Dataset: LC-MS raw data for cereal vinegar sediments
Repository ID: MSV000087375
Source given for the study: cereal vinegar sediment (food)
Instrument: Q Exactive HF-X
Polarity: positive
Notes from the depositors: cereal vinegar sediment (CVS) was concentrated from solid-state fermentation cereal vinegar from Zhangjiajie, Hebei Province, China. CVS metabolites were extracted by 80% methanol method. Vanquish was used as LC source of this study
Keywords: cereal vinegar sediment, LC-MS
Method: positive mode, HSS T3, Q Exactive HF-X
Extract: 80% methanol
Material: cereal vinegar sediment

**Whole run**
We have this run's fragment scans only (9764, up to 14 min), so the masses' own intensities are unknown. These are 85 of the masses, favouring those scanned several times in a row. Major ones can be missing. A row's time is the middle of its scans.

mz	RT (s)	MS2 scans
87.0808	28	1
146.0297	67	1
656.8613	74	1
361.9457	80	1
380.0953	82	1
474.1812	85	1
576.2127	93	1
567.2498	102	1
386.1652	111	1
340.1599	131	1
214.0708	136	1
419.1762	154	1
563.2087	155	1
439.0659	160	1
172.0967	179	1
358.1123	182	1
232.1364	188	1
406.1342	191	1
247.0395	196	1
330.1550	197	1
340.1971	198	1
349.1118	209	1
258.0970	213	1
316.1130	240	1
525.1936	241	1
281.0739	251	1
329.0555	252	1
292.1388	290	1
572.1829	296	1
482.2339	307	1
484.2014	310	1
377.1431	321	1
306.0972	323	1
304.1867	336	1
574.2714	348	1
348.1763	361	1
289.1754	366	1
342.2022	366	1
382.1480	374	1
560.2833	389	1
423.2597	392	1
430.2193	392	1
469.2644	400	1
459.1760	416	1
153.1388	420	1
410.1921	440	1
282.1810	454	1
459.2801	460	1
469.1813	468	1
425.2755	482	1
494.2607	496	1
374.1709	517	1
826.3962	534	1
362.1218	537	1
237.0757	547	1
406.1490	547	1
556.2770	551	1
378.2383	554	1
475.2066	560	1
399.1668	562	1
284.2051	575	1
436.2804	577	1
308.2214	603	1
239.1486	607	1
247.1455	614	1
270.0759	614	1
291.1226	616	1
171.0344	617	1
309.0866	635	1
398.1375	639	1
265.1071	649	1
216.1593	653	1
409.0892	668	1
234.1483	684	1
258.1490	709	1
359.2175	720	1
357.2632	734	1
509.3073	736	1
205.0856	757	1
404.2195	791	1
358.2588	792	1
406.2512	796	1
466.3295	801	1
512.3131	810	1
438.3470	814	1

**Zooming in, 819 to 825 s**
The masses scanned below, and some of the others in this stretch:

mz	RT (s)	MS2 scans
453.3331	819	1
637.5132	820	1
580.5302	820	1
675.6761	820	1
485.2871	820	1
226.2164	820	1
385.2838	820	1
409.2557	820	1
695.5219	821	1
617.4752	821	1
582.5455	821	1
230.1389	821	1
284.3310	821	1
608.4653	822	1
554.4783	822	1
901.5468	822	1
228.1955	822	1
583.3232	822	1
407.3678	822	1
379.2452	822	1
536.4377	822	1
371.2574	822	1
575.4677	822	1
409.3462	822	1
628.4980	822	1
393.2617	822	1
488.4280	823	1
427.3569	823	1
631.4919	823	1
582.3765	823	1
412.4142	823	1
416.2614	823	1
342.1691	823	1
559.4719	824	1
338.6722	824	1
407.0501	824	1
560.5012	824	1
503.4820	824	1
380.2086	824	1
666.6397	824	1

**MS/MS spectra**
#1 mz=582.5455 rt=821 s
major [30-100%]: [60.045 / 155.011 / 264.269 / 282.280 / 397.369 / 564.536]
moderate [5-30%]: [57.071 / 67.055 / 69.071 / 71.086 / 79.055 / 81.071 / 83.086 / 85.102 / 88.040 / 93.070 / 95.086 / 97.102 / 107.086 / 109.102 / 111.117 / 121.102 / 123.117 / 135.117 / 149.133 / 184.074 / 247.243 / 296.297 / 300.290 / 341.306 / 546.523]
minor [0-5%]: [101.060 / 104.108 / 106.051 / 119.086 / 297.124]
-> C36H72NO4+; most likely C36H71NO4 as [M+H]+. No structure assigned.
Assigned peaks: 564.536 = C36H70NO3+; 397.369 = C25H49O3+; 341.306 = C21H41O3+; 300.290 = C18H38NO2+; 296.297 = C19H38NO+; 282.280 = C18H36NO+; 264.269 = C18H34N+; 247.243 = C18H31+; 149.133 = C11H17+; 135.117 = C10H15+; 123.117 = C9H15+; 121.102 = C9H13+; 119.086 = C9H11+; 111.117 = C8H15+; 109.102 = C8H13+; 107.086 = C8H11+; 106.051 = C3H8NO3+; 104.108 = C5H14NO+; 101.060 = C5H9O2+; 97.102 = C7H13+; 95.086 = C7H11+; 93.070 = C7H9+; 88.040 = C3H6NO2+; 85.102 = C6H13+; 83.086 = C6H11+; 81.071 = C6H9+; 79.055 = C6H7+; 71.086 = C5H11+; 69.071 = C5H9+; 67.055 = C5H7+; 60.045 = C2H6NO+; 57.071 = C4H9+

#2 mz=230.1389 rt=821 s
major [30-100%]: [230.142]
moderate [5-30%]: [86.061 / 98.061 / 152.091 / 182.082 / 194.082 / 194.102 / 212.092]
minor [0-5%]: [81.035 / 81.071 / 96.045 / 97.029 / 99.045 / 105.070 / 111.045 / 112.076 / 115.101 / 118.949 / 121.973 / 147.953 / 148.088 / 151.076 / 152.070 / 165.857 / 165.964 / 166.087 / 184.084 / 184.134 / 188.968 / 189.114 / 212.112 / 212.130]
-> Losses from the precursor: H2O to 212.130, CH2O2 to 184.134. Low-mass fragments fit 148.088 C8H10N3+, 112.076 C6H10NO+, 99.045 C5H7O2+, 98.061 C5H8NO+, 97.029 C5H5O2+, 96.045 C5H6NO+, 86.061 C4H8NO+.

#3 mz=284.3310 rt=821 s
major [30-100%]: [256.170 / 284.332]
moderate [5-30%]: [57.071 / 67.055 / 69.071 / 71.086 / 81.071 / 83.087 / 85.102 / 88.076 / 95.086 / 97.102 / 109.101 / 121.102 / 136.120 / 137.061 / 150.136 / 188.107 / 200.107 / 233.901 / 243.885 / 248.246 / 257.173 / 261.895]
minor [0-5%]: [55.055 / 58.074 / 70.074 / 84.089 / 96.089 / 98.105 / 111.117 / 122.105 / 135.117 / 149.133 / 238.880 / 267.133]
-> Low-mass fragments fit 85.102 C6H13+, 71.086 C5H11+, 69.071 C5H9+, 67.055 C5H7+.

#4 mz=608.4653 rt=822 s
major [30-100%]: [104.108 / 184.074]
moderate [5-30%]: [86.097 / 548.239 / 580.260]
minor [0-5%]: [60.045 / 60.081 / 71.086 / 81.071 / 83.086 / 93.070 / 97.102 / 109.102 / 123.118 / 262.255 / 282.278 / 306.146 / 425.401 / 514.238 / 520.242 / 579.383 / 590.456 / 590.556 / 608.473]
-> Lipid: LPC 24:0 (C32H66NO7P, [M+H]+). Branching and the place of the chain on the backbone are not determined.
Assigned peaks: 608.473 = precursor; 184.074 = C5H15NO4P+; 104.108 = C5H14NO+; 86.097 = C5H12N+; 60.045 = C2H6NO+

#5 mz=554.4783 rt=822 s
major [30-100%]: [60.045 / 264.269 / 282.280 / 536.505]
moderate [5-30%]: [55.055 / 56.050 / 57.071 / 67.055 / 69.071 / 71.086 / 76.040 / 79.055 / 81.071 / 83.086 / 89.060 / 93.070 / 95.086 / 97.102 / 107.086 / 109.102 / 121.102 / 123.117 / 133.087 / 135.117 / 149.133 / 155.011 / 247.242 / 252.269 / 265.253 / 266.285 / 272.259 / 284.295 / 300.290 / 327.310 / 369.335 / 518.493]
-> Tentative composition C33H64NO5+. This spectrum alone may not be enough to confirm it.
Structure candidates for C33H63NO5 [M+H]+, most likely first: CC(C)CCCCCCCCCCCC(=O)OC(CCCCCCCCCCC(C)C)CC(=O)NCC(=O)O, p=9%; Topostin B-553, CCCCCCCCCCCCCC(CC(=O)NCC(=O)O)OC(=O)CCCCCCCCCCCC(C)C, p=7%; other, p=84%
Assigned peaks: 300.290 = C18H38NO2+; 284.295 = C18H38NO+; 282.280 = C18H36NO+; 272.259 = C16H34NO2+; 266.285 = C18H36N+; 265.253 = C18H33O+; 264.269 = C18H34N+; 252.269 = C17H34N+; 247.242 = C18H31+; 149.133 = C11H17+; 135.117 = C10H15+; 123.117 = C9H15+; 121.102 = C9H13+; 109.102 = C8H13+; 107.086 = C8H11+; 97.102 = C7H13+; 95.086 = C7H11+; 93.070 = C7H9+; 83.086 = C6H11+; 81.071 = C6H9+; 79.055 = C6H7+; 76.040 = C2H6NO2+; 71.086 = C5H11+; 69.071 = C5H9+; 67.055 = C5H7+; 60.045 = C2H6NO+; 57.071 = C4H9+; 56.050 = C3H6N+; 55.055 = C4H7+

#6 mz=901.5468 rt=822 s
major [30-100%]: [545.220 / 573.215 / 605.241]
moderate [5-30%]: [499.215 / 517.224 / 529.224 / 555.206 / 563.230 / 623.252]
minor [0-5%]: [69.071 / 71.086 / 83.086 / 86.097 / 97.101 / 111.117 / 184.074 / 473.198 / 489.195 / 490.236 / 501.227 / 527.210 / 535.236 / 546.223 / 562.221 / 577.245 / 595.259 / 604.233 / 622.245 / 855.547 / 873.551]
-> C55H73N4O7+; most likely C55H72N4O7 as [M+H]+. No structure assigned. Class: Tetrapyrroles and derivatives.
Assigned peaks: 623.252 = C35H35N4O7+; 605.241 = C35H33N4O6+; 573.215 = C34H29N4O5+; 563.230 = C33H31N4O5+; 545.220 = C33H29N4O4+; 517.224 = C31H33O7+

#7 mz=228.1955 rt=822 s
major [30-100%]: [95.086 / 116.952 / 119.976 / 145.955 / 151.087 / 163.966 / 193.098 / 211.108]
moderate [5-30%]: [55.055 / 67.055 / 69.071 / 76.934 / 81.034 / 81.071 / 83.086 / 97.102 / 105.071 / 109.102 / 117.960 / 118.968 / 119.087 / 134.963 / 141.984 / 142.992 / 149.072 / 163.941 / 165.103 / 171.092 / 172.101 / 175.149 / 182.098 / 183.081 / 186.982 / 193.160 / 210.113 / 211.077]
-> Tentative composition C13H26NO2+. Much of the strong signal is not assigned to this ion.

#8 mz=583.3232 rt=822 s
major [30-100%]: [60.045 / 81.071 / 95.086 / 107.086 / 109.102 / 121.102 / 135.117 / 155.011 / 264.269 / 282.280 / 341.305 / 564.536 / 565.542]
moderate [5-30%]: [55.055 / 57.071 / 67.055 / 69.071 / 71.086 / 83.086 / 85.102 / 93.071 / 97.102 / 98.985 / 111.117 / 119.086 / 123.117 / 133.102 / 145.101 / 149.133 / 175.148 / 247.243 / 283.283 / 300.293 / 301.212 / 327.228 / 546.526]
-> Tentative composition C27H52O11P+. Another ion of the same compound would help confirm this.
Assigned peaks: 247.243 = C18H31+; 175.148 = C13H19+; 155.011 = C3H8O5P+; 149.133 = C11H17+; 145.101 = C11H13+; 135.117 = C10H15+; 133.102 = C10H13+; 123.117 = C9H15+; 121.102 = C9H13+; 119.086 = C9H11+; 111.117 = C8H15+; 109.102 = C8H13+; 107.086 = C8H11+; 98.985 = H4O4P+; 97.102 = C7H13+; 95.086 = C7H11+; 93.071 = C7H9+; 85.102 = C6H13+; 83.086 = C6H11+; 81.071 = C6H9+; 71.086 = C5H11+; 69.071 = C5H9+; 67.055 = C5H7+; 57.071 = C4H9+; 55.055 = C4H7+

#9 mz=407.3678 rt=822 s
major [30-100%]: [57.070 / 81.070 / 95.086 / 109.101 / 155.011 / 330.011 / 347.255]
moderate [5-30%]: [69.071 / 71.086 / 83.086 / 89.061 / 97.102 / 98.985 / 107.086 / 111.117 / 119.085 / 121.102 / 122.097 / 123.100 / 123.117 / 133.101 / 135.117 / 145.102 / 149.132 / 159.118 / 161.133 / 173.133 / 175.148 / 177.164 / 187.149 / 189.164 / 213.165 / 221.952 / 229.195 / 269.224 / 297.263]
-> Low-mass fragments fit 173.133 C13H17+, 161.133 C12H17+, 159.118 C12H15+, 145.102 C11H13+, 135.117 C10H15+, 123.117 C9H15+, 122.097 C8H12N+, 121.102 C9H13+, 109.101 C8H13+, 107.086 C8H11+, 97.102 C7H13+, 95.086 C7H11+, 89.061 C4H9O2+, 83.086 C6H11+, 81.070 C6H9+, 71.086 C5H11+, 69.071 C5H9+, 57.070 C4H9+. Possible markers: 89.061 (polyethylene glycol unit).

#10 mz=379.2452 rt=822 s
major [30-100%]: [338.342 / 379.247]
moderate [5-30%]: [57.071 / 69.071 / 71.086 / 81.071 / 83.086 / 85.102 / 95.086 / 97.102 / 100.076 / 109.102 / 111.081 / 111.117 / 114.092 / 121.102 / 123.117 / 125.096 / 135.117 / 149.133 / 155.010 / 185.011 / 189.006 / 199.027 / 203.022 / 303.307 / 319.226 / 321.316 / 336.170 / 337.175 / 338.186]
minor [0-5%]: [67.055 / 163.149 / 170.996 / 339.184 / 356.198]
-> Losses from the precursor: C2H4O2 to 319.226. Low-mass fragments fit 163.149 C12H19+, 149.133 C11H17+, 135.117 C10H15+, 125.096 C8H13O+, 123.117 C9H15+, 121.102 C9H13+, 114.092 C6H12NO+, 111.117 C8H15+, 111.081 C7H11O+, 109.102 C8H13+, 100.076 C5H10NO+, 97.102 C7H13+, 95.086 C7H11+, 85.102 C6H13+, 83.086 C6H11+, 81.071 C6H9+, 71.086 C5H11+, 69.071 C5H9+, 67.055 C5H7+.

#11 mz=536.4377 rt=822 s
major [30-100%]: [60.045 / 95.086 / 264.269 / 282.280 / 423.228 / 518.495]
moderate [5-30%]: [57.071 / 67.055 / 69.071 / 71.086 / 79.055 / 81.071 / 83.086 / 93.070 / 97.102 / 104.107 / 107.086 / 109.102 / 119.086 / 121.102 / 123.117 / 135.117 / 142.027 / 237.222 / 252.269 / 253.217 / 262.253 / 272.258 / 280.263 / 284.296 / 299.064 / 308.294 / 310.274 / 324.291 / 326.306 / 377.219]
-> Low-mass fragments fit 135.117 C10H15+, 123.117 C9H15+, 121.102 C9H13+, 119.086 C9H11+, 109.102 C8H13+, 107.086 C8H11+, 104.107 C5H14NO+, 97.102 C7H13+, 95.086 C7H11+, 93.070 C7H9+, 83.086 C6H11+, 81.071 C6H9+, 79.055 C6H7+, 71.086 C5H11+, 69.071 C5H9+, 67.055 C5H7+, 60.045 C2H6NO+.

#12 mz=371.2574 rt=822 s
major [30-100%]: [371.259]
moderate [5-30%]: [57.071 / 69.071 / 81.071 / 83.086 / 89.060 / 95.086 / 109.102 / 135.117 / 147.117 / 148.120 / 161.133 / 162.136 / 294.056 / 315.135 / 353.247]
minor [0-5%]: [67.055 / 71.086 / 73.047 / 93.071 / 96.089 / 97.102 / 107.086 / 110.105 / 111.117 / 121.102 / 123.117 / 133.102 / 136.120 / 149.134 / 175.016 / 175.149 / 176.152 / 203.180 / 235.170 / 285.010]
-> Ion formula C24H35O3+; adduct and structure open.
Assigned peaks: 371.259 = precursor; 235.170 = C15H23O2+; 203.180 = C15H23+; 175.149 = C13H19+; 161.133 = C12H17+; 149.134 = C11H17+; 147.117 = C11H15+; 135.117 = C10H15+; 133.102 = C10H13+; 123.117 = C9H15+; 121.102 = C9H13+; 111.117 = C8H15+; 109.102 = C8H13+; 107.086 = C8H11+; 97.102 = C7H13+; 95.086 = C7H11+; 93.071 = C7H9+; 83.086 = C6H11+; 81.071 = C6H9+; 71.086 = C5H11+; 69.071 = C5H9+; 67.055 = C5H7+; 57.071 = C4H9+

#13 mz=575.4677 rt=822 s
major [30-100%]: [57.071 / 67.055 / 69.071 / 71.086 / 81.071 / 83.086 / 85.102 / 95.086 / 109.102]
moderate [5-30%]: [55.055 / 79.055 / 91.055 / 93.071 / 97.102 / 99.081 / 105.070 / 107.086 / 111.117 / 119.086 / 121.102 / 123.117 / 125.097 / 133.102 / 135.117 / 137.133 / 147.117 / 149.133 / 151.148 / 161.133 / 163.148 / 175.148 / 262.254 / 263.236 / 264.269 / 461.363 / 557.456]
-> Tentative composition C36H63O5+.
Assigned peaks: 461.363 = C29H49O4+; 175.148 = C13H19+; 163.148 = C12H19+; 161.133 = C12H17+; 151.148 = C11H19+; 149.133 = C11H17+; 147.117 = C11H15+; 137.133 = C10H17+; 135.117 = C10H15+; 133.102 = C10H13+; 125.097 = C8H13O+; 123.117 = C9H15+; 121.102 = C9H13+; 119.086 = C9H11+; 111.117 = C8H15+; 109.102 = C8H13+; 107.086 = C8H11+; 105.070 = C8H9+; 99.081 = C6H11O+; 97.102 = C7H13+; 95.086 = C7H11+; 93.071 = C7H9+; 91.055 = C7H7+; 85.102 = C6H13+; 83.086 = C6H11+; 81.071 = C6H9+; 79.055 = C6H7+; 71.086 = C5H11+; 69.071 = C5H9+; 67.055 = C5H7+; 57.071 = C4H9+; 55.055 = C4H7+

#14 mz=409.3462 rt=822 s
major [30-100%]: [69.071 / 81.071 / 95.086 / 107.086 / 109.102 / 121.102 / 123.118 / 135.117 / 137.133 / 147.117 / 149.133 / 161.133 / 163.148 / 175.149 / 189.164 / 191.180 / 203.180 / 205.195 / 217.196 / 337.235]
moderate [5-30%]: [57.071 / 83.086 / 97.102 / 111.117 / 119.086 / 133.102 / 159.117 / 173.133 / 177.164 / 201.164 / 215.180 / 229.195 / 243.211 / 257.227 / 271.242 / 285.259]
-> Tentative composition C29H45O+.
Assigned peaks: 285.259 = C21H33+; 257.227 = C19H29+; 243.211 = C18H27+; 229.195 = C17H25+; 217.196 = C16H25+; 215.180 = C16H23+; 205.195 = C15H25+; 203.180 = C15H23+; 201.164 = C15H21+; 191.180 = C14H23+; 189.164 = C14H21+; 177.164 = C13H21+; 175.149 = C13H19+; 173.133 = C13H17+; 163.148 = C12H19+; 161.133 = C12H17+; 159.117 = C12H15+; 149.133 = C11H17+; 147.117 = C11H15+; 137.133 = C10H17+; 135.117 = C10H15+; 133.102 = C10H13+; 123.118 = C9H15+; 121.102 = C9H13+; 119.086 = C9H11+; 111.117 = C8H15+; 109.102 = C8H13+; 107.086 = C8H11+; 97.102 = C7H13+; 95.086 = C7H11+; 83.086 = C6H11+; 81.071 = C6H9+; 69.071 = C5H9+; 57.071 = C4H9+

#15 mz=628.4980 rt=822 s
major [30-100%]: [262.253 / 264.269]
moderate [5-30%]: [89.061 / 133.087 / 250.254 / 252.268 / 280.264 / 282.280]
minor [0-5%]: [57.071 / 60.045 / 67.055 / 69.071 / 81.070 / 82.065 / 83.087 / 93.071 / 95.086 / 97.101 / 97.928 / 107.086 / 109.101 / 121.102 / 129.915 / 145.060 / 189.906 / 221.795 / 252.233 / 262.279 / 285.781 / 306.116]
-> Low-mass fragments fit 133.087 C6H13O3+, 89.061 C4H9O2+.

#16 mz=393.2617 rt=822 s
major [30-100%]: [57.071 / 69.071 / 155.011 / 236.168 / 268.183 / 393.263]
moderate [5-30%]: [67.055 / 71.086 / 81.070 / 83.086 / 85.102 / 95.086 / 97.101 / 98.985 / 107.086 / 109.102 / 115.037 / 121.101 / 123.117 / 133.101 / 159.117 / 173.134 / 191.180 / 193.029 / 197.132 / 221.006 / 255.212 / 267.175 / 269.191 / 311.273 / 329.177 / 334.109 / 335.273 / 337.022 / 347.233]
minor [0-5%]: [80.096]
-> Low-mass fragments fit 173.134 C13H17+, 159.117 C12H15+, 123.117 C9H15+, 121.101 C9H13+, 109.102 C8H13+, 107.086 C8H11+, 97.101 C7H13+, 95.086 C7H11+, 85.102 C6H13+, 83.086 C6H11+, 81.070 C6H9+, 71.086 C5H11+, 69.071 C5H9+, 67.055 C5H7+.

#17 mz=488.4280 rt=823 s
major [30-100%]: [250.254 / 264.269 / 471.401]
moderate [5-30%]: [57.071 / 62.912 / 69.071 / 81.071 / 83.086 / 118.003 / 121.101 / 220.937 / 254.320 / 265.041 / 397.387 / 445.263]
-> Low-mass fragments fit 121.101 C9H13+, 83.086 C6H11+, 81.071 C6H9+, 57.071 C4H9+.

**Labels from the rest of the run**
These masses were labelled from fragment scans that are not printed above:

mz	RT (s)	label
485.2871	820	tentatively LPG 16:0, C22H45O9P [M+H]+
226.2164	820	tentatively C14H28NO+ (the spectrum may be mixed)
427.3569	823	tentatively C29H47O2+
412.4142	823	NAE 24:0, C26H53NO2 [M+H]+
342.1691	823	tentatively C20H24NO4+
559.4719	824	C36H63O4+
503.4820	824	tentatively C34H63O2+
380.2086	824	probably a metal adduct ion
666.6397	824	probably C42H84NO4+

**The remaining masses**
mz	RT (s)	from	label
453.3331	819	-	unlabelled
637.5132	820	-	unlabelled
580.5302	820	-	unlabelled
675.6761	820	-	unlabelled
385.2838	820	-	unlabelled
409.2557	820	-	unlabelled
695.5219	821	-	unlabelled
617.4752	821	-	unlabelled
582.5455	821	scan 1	probably C36H71NO4 [M+H]+
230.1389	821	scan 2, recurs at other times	unlabelled (perhaps background, or a peak's tail)
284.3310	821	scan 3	unlabelled
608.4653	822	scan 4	LPC 24:0, C32H66NO7P [M+H]+
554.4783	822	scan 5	tentatively C33H64NO5+
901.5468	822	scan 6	probably C55H72N4O7 [M+H]+
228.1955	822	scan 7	tentatively C13H26NO2+ (the spectrum may be mixed)
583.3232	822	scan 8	tentatively C27H52O11P+
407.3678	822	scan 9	unlabelled
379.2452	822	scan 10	unlabelled
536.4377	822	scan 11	unlabelled
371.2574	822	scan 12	C24H35O3+
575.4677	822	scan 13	tentatively C36H63O5+
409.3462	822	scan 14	tentatively C29H45O+
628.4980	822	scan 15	unlabelled
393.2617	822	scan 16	unlabelled
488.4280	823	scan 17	unlabelled
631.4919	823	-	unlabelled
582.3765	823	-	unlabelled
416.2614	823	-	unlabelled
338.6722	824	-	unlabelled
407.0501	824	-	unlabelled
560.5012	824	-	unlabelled